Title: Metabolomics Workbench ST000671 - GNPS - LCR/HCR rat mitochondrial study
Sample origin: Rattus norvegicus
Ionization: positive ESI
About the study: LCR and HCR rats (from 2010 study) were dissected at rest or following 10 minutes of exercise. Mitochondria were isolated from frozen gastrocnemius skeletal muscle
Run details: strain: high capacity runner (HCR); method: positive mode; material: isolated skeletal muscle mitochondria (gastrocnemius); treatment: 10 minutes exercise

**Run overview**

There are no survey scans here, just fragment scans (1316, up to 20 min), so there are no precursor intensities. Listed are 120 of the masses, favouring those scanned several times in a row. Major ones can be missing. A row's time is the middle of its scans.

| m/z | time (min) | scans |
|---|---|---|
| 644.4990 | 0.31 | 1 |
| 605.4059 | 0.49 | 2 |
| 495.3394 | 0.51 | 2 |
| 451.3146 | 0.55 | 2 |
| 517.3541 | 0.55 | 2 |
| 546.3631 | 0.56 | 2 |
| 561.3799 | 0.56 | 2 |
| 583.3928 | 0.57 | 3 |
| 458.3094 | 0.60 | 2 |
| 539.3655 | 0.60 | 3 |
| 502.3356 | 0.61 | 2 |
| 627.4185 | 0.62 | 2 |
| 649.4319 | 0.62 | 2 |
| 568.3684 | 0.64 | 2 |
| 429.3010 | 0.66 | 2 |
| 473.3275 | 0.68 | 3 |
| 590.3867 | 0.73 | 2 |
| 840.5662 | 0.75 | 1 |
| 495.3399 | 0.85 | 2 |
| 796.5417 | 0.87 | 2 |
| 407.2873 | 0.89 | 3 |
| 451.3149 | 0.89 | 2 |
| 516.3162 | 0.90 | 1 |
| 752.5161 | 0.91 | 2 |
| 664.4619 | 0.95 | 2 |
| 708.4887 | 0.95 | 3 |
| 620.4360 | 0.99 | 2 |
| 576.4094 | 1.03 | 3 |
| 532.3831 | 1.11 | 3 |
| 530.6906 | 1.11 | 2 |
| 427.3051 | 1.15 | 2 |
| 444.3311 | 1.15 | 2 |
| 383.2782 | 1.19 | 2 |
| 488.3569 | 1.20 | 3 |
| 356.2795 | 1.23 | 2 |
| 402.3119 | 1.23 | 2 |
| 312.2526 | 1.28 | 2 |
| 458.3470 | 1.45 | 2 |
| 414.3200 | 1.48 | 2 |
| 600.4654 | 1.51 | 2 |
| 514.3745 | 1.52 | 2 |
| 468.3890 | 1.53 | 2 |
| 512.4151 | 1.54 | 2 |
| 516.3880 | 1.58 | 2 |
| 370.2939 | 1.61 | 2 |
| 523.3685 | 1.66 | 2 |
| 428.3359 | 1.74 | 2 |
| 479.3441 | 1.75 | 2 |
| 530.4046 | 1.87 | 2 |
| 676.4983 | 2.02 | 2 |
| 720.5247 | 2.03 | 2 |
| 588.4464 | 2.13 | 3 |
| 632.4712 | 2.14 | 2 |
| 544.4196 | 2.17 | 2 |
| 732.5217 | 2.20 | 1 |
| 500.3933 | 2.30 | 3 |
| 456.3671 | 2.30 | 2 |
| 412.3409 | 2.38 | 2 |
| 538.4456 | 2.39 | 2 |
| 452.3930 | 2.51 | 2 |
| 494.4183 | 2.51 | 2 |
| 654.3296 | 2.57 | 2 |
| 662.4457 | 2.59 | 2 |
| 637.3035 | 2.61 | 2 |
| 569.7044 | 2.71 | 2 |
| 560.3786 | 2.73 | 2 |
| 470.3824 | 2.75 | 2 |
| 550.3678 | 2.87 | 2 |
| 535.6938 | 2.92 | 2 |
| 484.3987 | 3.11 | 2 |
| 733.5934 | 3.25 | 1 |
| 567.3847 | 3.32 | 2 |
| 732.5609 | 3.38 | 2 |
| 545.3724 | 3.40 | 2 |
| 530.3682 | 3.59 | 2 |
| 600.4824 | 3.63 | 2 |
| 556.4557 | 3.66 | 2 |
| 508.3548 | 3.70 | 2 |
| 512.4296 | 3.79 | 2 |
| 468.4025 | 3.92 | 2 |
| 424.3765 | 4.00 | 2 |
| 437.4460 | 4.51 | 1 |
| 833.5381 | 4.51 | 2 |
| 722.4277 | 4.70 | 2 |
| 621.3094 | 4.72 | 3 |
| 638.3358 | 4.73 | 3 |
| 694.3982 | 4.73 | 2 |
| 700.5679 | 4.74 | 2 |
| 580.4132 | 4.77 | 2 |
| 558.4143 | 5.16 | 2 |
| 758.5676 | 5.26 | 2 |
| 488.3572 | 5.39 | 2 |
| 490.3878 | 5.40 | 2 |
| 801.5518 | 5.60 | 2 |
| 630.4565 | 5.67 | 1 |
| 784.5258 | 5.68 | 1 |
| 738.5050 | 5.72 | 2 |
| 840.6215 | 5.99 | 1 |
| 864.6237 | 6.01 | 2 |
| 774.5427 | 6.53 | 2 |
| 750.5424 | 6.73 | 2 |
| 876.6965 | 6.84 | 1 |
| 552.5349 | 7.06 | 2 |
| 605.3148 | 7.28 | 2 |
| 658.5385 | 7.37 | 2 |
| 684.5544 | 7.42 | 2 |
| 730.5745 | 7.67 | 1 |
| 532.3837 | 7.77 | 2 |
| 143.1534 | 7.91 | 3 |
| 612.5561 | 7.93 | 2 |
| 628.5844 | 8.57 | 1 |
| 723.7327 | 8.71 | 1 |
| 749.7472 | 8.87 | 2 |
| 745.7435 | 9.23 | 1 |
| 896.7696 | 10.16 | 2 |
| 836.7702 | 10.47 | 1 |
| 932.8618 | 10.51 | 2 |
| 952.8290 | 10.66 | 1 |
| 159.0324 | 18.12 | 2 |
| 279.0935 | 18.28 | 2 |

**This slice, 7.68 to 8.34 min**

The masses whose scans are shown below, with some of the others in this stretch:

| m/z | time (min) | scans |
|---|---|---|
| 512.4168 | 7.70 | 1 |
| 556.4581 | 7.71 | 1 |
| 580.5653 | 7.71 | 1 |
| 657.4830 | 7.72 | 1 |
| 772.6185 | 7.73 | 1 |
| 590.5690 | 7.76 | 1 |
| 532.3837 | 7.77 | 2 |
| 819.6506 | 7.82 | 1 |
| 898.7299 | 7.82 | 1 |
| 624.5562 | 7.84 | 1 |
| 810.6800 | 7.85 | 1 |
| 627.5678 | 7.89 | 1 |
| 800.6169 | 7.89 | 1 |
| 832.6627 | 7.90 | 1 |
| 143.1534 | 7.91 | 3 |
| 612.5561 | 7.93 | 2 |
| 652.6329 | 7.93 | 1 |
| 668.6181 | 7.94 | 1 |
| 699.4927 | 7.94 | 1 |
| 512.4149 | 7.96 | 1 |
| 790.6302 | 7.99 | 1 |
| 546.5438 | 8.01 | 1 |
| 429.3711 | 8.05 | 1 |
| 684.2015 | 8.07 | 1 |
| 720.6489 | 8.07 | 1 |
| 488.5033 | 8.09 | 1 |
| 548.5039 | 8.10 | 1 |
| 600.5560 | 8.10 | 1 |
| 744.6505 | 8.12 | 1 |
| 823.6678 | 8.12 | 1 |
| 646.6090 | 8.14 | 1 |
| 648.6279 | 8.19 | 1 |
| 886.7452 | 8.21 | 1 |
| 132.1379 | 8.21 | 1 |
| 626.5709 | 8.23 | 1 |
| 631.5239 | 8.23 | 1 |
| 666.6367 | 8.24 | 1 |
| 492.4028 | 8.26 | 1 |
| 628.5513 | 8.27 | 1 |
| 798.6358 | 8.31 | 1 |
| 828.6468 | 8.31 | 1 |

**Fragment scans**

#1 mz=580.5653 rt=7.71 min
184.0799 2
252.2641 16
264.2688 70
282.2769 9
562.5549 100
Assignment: Cer 18:1;O2/19:0, C37H73NO3, [M+H]+; ceramide by its class-specific fragments.
Peak formulas, by exact mass: m/z 264.2688 C18H34N+; m/z 562.5549 C37H72NO2+ (H2O lost)

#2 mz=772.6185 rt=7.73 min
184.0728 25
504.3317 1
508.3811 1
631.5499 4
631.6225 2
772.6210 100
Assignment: ether phosphatidylcholine; PC O-36:2; C44H86NO7P; [M+H]+. Sum composition; the individual chains are not resolved.
Peak formulas, by exact mass: m/z 184.0728 C5H15NO4P+; m/z 772.6210 precursor

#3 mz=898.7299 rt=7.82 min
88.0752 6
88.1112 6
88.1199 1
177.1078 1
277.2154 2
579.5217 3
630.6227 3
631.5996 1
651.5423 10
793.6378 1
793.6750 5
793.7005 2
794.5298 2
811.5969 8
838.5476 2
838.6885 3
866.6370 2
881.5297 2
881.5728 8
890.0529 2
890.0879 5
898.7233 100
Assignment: Small ions: 88.1112 C5H14N+, 88.0752 C4H10NO+. No formula scored well. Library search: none.

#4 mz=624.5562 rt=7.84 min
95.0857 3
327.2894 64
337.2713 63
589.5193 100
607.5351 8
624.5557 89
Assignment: Fragments are those of a diacylglycerol. Mass fits DG 17:0_18:2, C38H70O5, as [M+NH4]+.
Peak formulas, by exact mass: m/z 327.2894 C20H39O3+; m/z 337.2713 C21H37O3+; m/z 589.5193 C38H69O4+ (H2O + NH3 lost); m/z 624.5557 precursor

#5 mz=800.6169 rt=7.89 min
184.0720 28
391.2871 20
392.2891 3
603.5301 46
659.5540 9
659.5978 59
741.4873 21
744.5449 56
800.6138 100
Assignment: Tentative composition C45H87NO8P+.

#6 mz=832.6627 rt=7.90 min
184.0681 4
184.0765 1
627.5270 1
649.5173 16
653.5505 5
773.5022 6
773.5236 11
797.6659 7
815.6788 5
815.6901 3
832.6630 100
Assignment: Ion formula C48H91NNaO8+; adduct and structure open. Another ion of the same compound would help confirm this.

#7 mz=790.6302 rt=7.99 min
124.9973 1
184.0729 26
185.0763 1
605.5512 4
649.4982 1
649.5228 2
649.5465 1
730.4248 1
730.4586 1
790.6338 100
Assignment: [M+H]+ of PC 36:0, C44H88NO8P (rule-based lipid annotation).
Peak formulas, by exact mass: m/z 184.0729 C5H15NO4P+; m/z 605.5512 C39H73O4+; m/z 790.6338 precursor

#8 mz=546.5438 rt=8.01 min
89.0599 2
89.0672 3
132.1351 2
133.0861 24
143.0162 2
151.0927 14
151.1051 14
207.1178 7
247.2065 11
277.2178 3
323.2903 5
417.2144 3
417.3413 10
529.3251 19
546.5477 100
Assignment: Small ions: 133.0861 C6H13O3+, 89.0599 C4H9O2+. Possible markers: 133.0861 (polyethylene glycol unit). No formula scored well. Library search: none.

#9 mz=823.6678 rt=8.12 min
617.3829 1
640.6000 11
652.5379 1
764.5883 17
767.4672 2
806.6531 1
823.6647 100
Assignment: Likely formula C46H93N2O6P ([M+Na]+, ion C46H93N2NaO6P+). (p = 0.96). Class: Sphingolipids.
Peak formulas, by exact mass: m/z 764.5883 C43H84NNaO6P+ (C3H9N lost); m/z 823.6647 precursor

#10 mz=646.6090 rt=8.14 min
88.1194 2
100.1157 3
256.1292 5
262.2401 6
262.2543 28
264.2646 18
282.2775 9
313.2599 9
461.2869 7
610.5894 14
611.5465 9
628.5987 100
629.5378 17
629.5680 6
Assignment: Likely formula C42H79NO3 ([M+H]+, ion C42H80NO3+). This scan alone may not settle the call. (p = 0.83).
Peak formulas, by exact mass: m/z 282.2775 C18H36NO+; m/z 610.5894 C42H76NO+ (2 H2O lost); m/z 628.5987 C42H78NO2+ (H2O lost)

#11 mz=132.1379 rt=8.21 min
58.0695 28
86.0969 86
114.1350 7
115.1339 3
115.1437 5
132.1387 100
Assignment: Ion formula C7H18NO+; adduct and structure open. (p = 0.99).
Peak formulas, by exact mass: m/z 86.0969 C5H12N+ (C2H6O lost); m/z 132.1387 precursor

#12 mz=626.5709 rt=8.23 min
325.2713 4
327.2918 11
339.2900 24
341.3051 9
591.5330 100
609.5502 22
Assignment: Likely formula C38H72O5 ([M+NH4]+, ion C38H76NO5+). (p = 0.99). Class: Glycerolipids.
Peak formulas, by exact mass: m/z 325.2713 C20H37O3+; m/z 327.2918 C23H37N+•; m/z 339.2900 C21H39O3+; m/z 341.3051 C21H41O3+; m/z 591.5330 C38H71O4+ (H2O + NH3 lost)

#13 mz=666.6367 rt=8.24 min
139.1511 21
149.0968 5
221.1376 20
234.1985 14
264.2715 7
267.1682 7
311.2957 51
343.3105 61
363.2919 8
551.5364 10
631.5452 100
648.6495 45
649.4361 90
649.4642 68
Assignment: Tentative composition C42H84NO4+. This scan alone may not settle the call.

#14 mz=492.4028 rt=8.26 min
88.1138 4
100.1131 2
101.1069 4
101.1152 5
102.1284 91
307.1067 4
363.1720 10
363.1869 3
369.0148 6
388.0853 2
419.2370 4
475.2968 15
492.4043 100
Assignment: Tentative composition C30H54NO4+. This scan alone may not settle the call. (p = 0.70).
Peak formulas, by exact mass: m/z 102.1284 C6H16N+; m/z 492.4043 precursor

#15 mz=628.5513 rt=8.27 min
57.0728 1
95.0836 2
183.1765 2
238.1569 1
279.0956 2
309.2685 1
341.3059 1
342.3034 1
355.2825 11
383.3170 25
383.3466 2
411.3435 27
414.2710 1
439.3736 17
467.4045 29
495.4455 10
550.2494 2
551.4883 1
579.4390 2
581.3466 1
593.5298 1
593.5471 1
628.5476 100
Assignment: Ion formula C37H74NO6+; adduct and structure open. This scan alone may not settle the call.

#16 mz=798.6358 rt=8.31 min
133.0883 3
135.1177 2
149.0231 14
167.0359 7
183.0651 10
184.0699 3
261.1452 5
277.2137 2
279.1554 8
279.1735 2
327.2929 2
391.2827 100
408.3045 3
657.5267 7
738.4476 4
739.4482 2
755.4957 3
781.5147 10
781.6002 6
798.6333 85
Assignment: A weak lead: PC O-36:0, C44H90NO7P, [M+Na]+. Another ion of the same compound would help confirm this. (p = 0.56).
Peak formulas, by exact mass: m/z 149.0231 C8H5O3+; m/z 183.0651 C9H11O4+; m/z 798.6333 precursor

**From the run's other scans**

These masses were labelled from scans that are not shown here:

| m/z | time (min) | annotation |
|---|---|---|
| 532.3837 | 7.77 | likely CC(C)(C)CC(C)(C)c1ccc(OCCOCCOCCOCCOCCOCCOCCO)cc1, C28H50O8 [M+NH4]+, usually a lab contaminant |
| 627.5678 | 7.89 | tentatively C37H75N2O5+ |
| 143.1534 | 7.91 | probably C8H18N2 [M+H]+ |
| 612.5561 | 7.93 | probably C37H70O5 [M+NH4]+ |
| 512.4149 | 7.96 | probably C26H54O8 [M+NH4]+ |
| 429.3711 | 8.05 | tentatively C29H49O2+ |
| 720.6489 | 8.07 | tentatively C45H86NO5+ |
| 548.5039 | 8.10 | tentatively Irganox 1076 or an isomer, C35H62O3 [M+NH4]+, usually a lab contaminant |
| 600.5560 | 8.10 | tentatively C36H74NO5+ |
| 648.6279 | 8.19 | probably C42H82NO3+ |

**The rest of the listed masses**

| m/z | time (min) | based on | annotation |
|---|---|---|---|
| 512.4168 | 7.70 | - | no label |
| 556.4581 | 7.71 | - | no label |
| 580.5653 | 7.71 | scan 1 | Cer 18:1;O2/19:0, C37H73NO3 [M+H]+ |
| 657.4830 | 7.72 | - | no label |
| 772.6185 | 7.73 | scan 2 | PC O-36:2, C44H86NO7P [M+H]+ |
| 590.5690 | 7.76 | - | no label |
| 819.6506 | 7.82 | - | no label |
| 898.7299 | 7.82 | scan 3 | no label |
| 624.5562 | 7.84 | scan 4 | DG 17:0_18:2, C38H70O5 [M+NH4]+ |
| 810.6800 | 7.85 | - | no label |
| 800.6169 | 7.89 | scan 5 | tentatively C45H87NO8P+ |
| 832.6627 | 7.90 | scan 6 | probably C48H91NNaO8+ |
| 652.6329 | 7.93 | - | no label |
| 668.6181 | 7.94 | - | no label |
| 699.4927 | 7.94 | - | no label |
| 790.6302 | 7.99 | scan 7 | PC 36:0, C44H88NO8P [M+H]+ |
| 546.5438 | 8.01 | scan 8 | no label |
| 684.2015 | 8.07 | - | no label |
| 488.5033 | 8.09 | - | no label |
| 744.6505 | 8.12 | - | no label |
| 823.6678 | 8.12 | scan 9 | probably C46H93N2O6P [M+Na]+ |
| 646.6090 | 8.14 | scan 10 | probably C42H79NO3 [M+H]+ |
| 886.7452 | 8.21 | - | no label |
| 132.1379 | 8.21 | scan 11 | C7H18NO+ |
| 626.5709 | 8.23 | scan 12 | probably C38H72O5 [M+NH4]+ |
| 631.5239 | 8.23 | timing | probably [M+Na]+ of the molecule that gives 626.5709 (C38H72O5) |
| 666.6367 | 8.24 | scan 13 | tentatively C42H84NO4+ |
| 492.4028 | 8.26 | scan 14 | tentatively C30H54NO4+ |
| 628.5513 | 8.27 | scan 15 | probably C37H74NO6+ |
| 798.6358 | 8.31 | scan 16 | tentatively PC O-36:0, C44H90NO7P [M+Na]+ |
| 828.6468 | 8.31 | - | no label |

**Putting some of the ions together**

- At 8.23 min, 2 masses probably come from one molecule, C38H72O5: 626.5709 [M+NH4]+ and 631.5239 [M+Na]+.